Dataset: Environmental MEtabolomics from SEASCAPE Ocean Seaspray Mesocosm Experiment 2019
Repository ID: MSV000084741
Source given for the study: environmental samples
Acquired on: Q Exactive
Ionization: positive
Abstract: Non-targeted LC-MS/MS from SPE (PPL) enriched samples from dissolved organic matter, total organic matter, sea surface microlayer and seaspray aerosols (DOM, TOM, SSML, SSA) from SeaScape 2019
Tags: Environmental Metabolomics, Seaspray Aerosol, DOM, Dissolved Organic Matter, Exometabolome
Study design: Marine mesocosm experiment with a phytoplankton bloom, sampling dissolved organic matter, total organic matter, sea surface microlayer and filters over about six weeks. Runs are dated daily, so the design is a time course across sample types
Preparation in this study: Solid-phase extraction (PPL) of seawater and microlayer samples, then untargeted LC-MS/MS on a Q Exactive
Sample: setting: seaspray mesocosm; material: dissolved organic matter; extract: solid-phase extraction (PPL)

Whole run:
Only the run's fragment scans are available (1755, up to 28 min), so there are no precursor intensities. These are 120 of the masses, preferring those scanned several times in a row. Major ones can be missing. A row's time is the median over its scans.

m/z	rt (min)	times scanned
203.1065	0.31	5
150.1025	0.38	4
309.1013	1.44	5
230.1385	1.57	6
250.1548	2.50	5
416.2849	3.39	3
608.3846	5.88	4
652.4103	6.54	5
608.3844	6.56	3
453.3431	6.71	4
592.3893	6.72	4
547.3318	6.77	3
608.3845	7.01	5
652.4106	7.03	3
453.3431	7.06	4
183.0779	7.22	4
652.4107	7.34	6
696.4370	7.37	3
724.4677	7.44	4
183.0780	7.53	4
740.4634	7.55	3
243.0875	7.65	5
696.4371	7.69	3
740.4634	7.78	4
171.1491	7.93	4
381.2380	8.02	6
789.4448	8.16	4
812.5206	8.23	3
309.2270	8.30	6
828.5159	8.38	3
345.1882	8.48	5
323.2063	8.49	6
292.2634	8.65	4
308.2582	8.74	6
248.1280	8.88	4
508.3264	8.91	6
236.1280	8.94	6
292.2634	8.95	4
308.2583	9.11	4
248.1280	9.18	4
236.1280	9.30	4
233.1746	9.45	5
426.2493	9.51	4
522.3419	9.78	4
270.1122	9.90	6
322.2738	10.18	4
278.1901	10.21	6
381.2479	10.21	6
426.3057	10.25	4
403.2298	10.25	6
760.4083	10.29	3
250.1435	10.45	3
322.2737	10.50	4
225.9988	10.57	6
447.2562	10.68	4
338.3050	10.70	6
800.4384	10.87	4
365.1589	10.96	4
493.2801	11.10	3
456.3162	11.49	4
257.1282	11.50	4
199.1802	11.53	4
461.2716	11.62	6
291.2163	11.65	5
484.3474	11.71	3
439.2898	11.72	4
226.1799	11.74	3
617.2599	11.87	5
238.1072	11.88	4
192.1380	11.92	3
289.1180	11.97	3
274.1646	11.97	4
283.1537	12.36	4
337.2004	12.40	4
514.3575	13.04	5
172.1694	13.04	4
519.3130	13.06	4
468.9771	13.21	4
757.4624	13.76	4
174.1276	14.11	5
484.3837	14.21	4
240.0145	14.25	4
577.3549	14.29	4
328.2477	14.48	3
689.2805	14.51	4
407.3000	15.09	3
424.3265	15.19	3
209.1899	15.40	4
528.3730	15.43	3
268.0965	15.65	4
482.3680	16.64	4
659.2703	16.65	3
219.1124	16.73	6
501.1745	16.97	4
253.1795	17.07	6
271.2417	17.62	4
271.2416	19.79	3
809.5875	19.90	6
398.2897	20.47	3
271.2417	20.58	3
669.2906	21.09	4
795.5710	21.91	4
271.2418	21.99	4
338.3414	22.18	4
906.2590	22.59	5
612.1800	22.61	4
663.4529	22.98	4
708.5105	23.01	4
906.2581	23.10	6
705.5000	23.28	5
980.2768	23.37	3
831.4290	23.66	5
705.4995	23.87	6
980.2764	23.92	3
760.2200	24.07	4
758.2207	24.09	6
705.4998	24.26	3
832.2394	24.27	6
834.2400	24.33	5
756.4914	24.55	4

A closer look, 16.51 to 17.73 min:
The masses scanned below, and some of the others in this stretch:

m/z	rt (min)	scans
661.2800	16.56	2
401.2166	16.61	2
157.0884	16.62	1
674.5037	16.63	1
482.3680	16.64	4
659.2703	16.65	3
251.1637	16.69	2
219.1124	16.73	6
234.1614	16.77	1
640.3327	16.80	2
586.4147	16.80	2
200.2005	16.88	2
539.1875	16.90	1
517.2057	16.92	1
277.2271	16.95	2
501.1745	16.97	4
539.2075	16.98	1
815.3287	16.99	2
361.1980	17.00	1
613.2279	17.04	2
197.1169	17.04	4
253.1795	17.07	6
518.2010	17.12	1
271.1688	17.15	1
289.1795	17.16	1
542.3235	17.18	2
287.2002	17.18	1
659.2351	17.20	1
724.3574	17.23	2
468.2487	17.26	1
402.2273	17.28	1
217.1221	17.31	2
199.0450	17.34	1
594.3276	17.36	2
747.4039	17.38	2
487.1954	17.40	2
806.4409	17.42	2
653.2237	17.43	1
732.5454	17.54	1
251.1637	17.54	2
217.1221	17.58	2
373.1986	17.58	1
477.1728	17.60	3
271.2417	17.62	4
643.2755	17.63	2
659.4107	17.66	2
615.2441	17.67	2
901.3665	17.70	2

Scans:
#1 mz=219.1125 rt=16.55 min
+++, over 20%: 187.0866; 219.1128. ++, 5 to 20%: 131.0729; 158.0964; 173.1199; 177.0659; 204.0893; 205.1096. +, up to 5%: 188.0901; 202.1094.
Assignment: Assigned ions: 187.0866 C11H11N2O+, 177.0659 C9H9N2O2+, 158.0964 C11H12N+. Ion C12H15N2O2+, likely [M+H]+ of C12H14N2O2; structure open.
Possible structures for C12H14N2O2 [M+H]+ (probability):
  2,2,4-trimethyl-6-nitro-1H-quinoline, CC1=CC(C)(C)Nc2ccc([N+](=O)[O-])cc21: 31%
  2,2,4-trimethyl-7-nitro-1H-quinoline, CC1=CC(C)(C)Nc2cc([N+](=O)[O-])ccc21: 21%
  1,3,3-trimethyl-2-methylidene-5-nitroindole, C=C1N(C)c2ccc([N+](=O)[O-])cc2C1(C)C: 6%
  not listed: 42%

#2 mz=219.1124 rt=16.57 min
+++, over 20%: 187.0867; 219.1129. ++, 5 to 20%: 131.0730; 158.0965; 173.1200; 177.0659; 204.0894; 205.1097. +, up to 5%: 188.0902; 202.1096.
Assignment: Ion C12H15N2O2+, likely [M+H]+ of C12H14N2O2; structure open.
Possible structures for C12H14N2O2 [M+H]+ (probability):
  2,2,4-trimethyl-6-nitro-1H-quinoline, CC1=CC(C)(C)Nc2ccc([N+](=O)[O-])cc21: 31%
  2,2,4-trimethyl-7-nitro-1H-quinoline, CC1=CC(C)(C)Nc2cc([N+](=O)[O-])ccc21: 21%
  1,3,3-trimethyl-2-methylidene-5-nitroindole, C=C1N(C)c2ccc([N+](=O)[O-])cc2C1(C)C: 6%
  not listed: 42%

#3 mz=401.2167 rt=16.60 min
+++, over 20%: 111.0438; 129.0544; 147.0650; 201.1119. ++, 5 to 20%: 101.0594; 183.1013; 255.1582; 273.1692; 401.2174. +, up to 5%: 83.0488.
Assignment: Fragment formulas: 201.1119 C10H17O4+, 183.1013 C10H15O3+, 147.0650 C6H11O4+, 129.0544 C6H9O3+, 111.0438 C6H7O2+, 101.0594 C5H9O2+. Ion formula C20H33O8+; adduct and structure open. Class: Carboxylic acids and derivatives.

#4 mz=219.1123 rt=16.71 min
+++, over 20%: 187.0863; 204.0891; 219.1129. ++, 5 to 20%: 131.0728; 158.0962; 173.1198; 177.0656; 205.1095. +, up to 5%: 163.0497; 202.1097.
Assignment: Fragments: 187.0863 C11H11N2O+, 158.0962 C11H12N+. Ion C12H15N2O2+, likely [M+H]+ of C12H14N2O2; structure open.
Possible structures for C12H14N2O2 [M+H]+ (probability):
  2,2,4-trimethyl-6-nitro-1H-quinoline, CC1=CC(C)(C)Nc2ccc([N+](=O)[O-])cc21: 31%
  2,2,4-trimethyl-7-nitro-1H-quinoline, CC1=CC(C)(C)Nc2cc([N+](=O)[O-])ccc21: 21%
  1,3,3-trimethyl-2-methylidene-5-nitroindole, C=C1N(C)c2ccc([N+](=O)[O-])cc2C1(C)C: 6%
  not listed: 42%

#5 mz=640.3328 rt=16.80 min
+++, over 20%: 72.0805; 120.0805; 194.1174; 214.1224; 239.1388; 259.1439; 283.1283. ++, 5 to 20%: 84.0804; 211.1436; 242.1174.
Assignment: Tentative composition C33H46N5O8+.

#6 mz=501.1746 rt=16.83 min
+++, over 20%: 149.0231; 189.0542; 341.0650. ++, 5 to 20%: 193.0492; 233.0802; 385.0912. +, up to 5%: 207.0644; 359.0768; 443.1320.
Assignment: Assigned product ions: 385.0912 C20H17O8+, 341.0650 C18H13O7+, 233.0802 C13H13O4+, 193.0492 C10H9O4+, 189.0542 C11H9O3+, 149.0231 C8H5O3+. Ion formula C26H29O10+; adduct and structure open.

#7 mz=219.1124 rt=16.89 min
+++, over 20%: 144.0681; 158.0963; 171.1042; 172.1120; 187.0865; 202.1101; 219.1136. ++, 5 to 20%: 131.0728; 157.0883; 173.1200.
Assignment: Ion C12H15N2O2+, likely [M+H]+ of C12H14N2O2; structure open.

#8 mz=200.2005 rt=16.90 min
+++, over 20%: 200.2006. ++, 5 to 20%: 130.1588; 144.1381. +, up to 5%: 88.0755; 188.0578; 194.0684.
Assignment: Ion C12H26NO+, likely [M+H]+ of C12H25NO; structure open.
Possible structures for C12H25NO [M+H]+ (probability):
  N,N-dibutylbutanamide, CCCCN(CCCC)C(=O)CCC: 28%
  N,N-dibutyl-2-methylpropanamide, CCCCN(CCCC)C(=O)C(C)C: 14%
  not listed: 58%

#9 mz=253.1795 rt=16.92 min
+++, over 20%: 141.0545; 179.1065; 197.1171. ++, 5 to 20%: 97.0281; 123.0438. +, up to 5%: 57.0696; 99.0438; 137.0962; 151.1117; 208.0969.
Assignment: Assigned product ions: 197.1171 C11H17O3+, 179.1065 C11H15O2+, 141.0545 C7H9O3+, 123.0438 C7H7O2+. Ion C15H25O3+, likely [M+H]+ of C15H24O3; structure open.
Possible structures for C15H24O3 [M+H]+ (probability):
  5,7-ditert-butyl-8-oxabicyclo[3.2.1]octane-3,6-dione, CC(C)(C)C1C(=O)C2(C(C)(C)C)CC(=O)CC1O2: 9%
  CC(C)(C)CC(=O)C=CC=CC(=O)OC(C)(C)C (in silico): 4%
  not listed: 87%

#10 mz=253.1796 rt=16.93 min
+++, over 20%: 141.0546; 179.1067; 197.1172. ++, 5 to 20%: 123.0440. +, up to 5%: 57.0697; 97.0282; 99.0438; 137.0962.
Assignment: Ion C15H25O3+, likely [M+H]+ of C15H24O3; structure open.
Possible structures for C15H24O3 [M+H]+ (probability):
  5,7-ditert-butyl-8-oxabicyclo[3.2.1]octane-3,6-dione, CC(C)(C)C1C(=O)C2(C(C)(C)C)CC(=O)CC1O2: 9%
  CC(C)(C)CC(=O)C=CC=CC(=O)OC(C)(C)C (in silico): 4%
  not listed: 87%

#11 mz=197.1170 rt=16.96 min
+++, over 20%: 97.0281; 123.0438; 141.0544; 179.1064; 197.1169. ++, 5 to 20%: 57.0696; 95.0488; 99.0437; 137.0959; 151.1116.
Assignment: Ion formula C11H17O3+; adduct and structure open.

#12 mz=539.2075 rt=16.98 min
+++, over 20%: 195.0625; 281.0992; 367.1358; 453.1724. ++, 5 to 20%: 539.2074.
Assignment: Ion formula C24H36NaO12+; adduct and structure open.

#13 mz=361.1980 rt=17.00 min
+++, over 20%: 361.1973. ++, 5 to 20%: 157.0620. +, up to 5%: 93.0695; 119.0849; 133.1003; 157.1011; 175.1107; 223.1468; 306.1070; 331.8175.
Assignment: Tentative composition C19H30NaO5+.

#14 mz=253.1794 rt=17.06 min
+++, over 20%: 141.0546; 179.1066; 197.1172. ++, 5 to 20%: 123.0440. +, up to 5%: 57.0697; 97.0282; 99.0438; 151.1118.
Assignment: Ion C15H25O3+, likely [M+H]+ of C15H24O3; structure open.
Possible structures for C15H24O3 [M+H]+ (probability):
  5,7-ditert-butyl-8-oxabicyclo[3.2.1]octane-3,6-dione, CC(C)(C)C1C(=O)C2(C(C)(C)C)CC(=O)CC1O2: 9%
  CC(C)(C)CC(=O)C=CC=CC(=O)OC(C)(C)C (in silico): 4%
  not listed: 87%

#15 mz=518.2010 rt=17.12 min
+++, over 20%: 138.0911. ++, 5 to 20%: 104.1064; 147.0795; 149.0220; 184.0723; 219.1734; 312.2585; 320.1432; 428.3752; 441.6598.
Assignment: Ion formula C26H32NO10+; adduct and structure open. Class: Benzene and substituted derivatives. This scan alone may not settle the call.

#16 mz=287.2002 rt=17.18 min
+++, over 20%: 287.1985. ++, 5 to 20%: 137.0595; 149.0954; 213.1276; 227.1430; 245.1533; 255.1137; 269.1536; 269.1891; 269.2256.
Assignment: Precursor loses H2O to 269.1891, C3H6 to 245.1533. Ion formula C19H27O2+; adduct and structure open.
Possible structures for C19H26O2 [M+H]+ (probability):
  CC1=CCCC2(C)C=CC3=C(O2)C(C)(CC1)C(C)CC3=O: 11%
  CC12CCC3C(CCC4=CCC(O)CC43C)C1=CC(=O)C2: 3%
  not listed: 86%

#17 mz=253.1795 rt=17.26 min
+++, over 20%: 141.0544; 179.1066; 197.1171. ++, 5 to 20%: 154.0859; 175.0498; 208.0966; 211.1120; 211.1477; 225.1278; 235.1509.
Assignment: Assigned product ions: 197.1171 C11H17O3+, 141.0544 C7H9O3+. Ion C15H25O3+, likely [M+H]+ of C15H24O3; structure open.

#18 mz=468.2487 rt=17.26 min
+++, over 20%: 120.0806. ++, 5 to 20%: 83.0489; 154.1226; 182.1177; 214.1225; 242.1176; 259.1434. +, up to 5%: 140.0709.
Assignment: Fragments: 214.1225 C14H16NO+, 182.1177 C10H16NO2+, 154.1226 C9H16NO+, 120.0806 C8H10N+. Formula C26H33N3O5 ([M+H]+), rings plus double bonds: 12. No structure assigned.

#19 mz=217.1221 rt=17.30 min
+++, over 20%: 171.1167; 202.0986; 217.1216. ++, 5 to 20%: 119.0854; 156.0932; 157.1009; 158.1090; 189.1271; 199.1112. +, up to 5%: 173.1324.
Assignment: Ion formula C14H17O2+; adduct and structure open.

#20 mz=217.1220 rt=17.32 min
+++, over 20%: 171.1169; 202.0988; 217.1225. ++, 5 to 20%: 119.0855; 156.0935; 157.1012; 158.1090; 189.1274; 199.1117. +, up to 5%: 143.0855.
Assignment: Assigned product ions: 199.1117 C14H15O+, 189.1274 C13H17O+, 171.1169 C13H15+. Ion formula C14H17O2+; adduct and structure open.

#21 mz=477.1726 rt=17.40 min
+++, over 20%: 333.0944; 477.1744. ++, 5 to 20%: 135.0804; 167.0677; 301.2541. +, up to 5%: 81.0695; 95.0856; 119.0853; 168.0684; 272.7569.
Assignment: Assigned product ions: 333.0944 C15H18NaO7+, 167.0677 C7H12NaO3+, 135.0804 C9H11O+, 81.0695 C6H9+. Ion formula C22H30NaO10+; adduct and structure open.

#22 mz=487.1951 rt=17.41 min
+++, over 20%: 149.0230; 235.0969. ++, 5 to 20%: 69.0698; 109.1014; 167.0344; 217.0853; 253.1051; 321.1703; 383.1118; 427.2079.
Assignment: Ion formula C26H31O9+; adduct and structure open.

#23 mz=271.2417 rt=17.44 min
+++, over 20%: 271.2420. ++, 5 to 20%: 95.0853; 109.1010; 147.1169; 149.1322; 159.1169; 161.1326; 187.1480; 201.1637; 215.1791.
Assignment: Ion formula C20H31+; adduct and structure open.

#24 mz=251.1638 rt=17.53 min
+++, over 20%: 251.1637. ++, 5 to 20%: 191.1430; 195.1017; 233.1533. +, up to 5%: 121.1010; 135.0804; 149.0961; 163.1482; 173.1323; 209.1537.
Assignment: Ion formula C15H23O3+; adduct and structure open.

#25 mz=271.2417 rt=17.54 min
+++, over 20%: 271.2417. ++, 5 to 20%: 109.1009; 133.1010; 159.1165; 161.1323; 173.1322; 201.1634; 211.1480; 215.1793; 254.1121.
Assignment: Assigned ions: 215.1793 C16H23+, 201.1634 C15H21+, 173.1322 C13H17+, 161.1323 C12H17+, 159.1165 C12H15+, 109.1009 C8H13+. Ion formula C20H31+; adduct and structure open.

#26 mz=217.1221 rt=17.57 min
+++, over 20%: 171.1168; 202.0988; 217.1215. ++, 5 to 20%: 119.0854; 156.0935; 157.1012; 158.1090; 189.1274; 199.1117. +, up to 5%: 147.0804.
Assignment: Ion formula C14H17O2+; adduct and structure open.

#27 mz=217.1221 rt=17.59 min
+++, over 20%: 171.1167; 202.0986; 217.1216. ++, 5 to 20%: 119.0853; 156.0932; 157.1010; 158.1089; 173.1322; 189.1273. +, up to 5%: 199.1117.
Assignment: Ion formula C14H17O2+; adduct and structure open.

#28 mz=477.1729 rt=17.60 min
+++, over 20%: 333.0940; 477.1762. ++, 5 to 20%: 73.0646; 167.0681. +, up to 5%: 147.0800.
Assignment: Ion formula C22H30NaO10+; adduct and structure open.

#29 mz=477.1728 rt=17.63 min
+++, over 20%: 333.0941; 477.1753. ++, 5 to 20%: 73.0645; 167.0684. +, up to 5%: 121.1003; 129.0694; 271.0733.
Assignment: Assigned ions: 333.0941 C15H18NaO7+, 167.0684 C7H12NaO3+. Ion formula C22H30NaO10+; adduct and structure open.

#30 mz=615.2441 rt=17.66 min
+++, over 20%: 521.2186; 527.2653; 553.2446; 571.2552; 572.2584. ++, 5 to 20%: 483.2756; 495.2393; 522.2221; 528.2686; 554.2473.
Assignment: Ion C33H35N4O8+, likely [M+H]+ of C33H34N4O8; structure open.

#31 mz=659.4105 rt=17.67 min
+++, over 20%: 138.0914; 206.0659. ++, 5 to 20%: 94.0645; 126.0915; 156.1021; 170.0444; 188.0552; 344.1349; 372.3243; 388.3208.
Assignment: Low-mass fragments fit 170.0444 C7H8NO4+, 138.0914 C8H12NO+, 126.0915 C7H12NO+, 94.0645 C6H8N+.

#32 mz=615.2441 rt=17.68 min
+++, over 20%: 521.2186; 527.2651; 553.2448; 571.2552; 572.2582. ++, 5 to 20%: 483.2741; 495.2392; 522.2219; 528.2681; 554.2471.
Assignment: Peaks explained: 571.2552 C32H35N4O6+, 527.2651 C31H35N4O4+, 521.2186 C31H29N4O4+. Ion C33H35N4O8+, likely [M+H]+ of C33H34N4O8; structure open. Class: Tetrapyrroles and derivatives.

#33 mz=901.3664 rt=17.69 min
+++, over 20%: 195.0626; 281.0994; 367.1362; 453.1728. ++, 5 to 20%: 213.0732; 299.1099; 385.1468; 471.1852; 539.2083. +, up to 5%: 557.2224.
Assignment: Likely CC(O)CC(=O)OC(C)CC(=O)OC(C)CC(=O)OC(C)CC(=O)OC(C)CC(=O)OC(C)CC(=O)OC(C)CC(=O)OC(C)CC(=O)OC(C)CC(=O)OC(C)CC(=O)O (C40H62O21, [M+Na]+). Class: Carboxylic acids and derivatives.
Possible structures for C40H62O21 [M+Na]+ (probability):
  CC(O)CC(=O)OC(C)CC(=O)OC(C)CC(=O)OC(C)CC(=O)OC(C)CC(=O)OC(C)CC(=O)OC(C)CC(=O)OC(C)CC(=O)OC(C)CC(=O)OC(C)CC(=O)O: 77%
  not listed: 23%

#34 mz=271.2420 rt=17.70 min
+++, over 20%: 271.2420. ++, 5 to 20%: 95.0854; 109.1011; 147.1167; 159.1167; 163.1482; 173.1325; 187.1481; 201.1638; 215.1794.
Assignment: Fragment formulas: 215.1794 C16H23+, 201.1638 C15H21+, 187.1481 C14H19+, 173.1325 C13H17+, 163.1482 C12H19+, 147.1167 C11H15+. Ion formula C20H31+; adduct and structure open.

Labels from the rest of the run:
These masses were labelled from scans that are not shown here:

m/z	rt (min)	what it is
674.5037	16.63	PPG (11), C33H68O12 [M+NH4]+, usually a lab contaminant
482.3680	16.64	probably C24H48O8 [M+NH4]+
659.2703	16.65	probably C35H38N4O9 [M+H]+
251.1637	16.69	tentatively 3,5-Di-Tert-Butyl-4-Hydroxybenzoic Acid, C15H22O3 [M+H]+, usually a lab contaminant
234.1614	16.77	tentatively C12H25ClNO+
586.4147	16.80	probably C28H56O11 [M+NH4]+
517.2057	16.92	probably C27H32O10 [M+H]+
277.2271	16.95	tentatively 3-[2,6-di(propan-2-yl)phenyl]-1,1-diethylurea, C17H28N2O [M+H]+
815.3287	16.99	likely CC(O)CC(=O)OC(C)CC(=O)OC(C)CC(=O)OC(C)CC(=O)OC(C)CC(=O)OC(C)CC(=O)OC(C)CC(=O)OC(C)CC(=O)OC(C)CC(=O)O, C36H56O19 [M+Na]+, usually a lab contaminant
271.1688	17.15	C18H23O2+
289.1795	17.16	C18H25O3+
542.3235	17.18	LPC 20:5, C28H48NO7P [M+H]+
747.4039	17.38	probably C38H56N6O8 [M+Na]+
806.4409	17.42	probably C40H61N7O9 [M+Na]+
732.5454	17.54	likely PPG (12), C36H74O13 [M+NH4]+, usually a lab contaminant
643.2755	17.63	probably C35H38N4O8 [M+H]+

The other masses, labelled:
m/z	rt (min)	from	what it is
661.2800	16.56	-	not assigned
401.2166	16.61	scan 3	C20H33O8+
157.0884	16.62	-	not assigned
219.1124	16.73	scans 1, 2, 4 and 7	probably C12H14N2O2 [M+H]+
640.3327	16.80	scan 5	tentatively C33H46N5O8+
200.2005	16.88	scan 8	probably C12H25NO [M+H]+
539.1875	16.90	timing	probably [M+Na]+ of the molecule that gives 517.2057 (C27H32O10)
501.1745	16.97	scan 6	C26H29O10+
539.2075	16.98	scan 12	C24H36NaO12+
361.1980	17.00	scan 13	tentatively C19H30NaO5+
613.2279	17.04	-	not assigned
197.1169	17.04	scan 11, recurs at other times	C11H17O3+ (perhaps background, or a peak's tail)
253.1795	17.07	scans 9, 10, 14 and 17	probably C15H24O3 [M+H]+
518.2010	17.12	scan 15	probably C26H32NO10+
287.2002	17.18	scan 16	C19H27O2+
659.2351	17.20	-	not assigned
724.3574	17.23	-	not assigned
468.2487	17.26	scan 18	probably C26H33N3O5 [M+H]+
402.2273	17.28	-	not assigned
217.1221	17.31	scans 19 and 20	C14H17O2+
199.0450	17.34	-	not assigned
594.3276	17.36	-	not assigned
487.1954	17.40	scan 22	C26H31O9+
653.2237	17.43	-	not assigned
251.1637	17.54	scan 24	C15H23O3+
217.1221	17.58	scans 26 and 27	C14H17O2+
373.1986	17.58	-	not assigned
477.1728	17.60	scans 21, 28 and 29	C22H30NaO10+
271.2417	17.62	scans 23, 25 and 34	C20H31+
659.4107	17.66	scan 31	not assigned
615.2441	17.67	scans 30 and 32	probably C33H34N4O8 [M+H]+
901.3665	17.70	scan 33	likely CC(O)CC(=O)OC(C)CC(=O)OC(C)CC(=O)OC(C)CC(=O)OC(C)CC(=O)OC(C)CC(=O)OC(C)CC(=O)OC(C)CC(=O)OC(C)CC(=O)OC(C)CC(=O)O, C40H62O21 [M+Na]+

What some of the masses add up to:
- At 16.92 min, 2 masses probably come from one molecule, C27H32O10: 517.2057 [M+H]+ and 539.1875 [M+Na]+.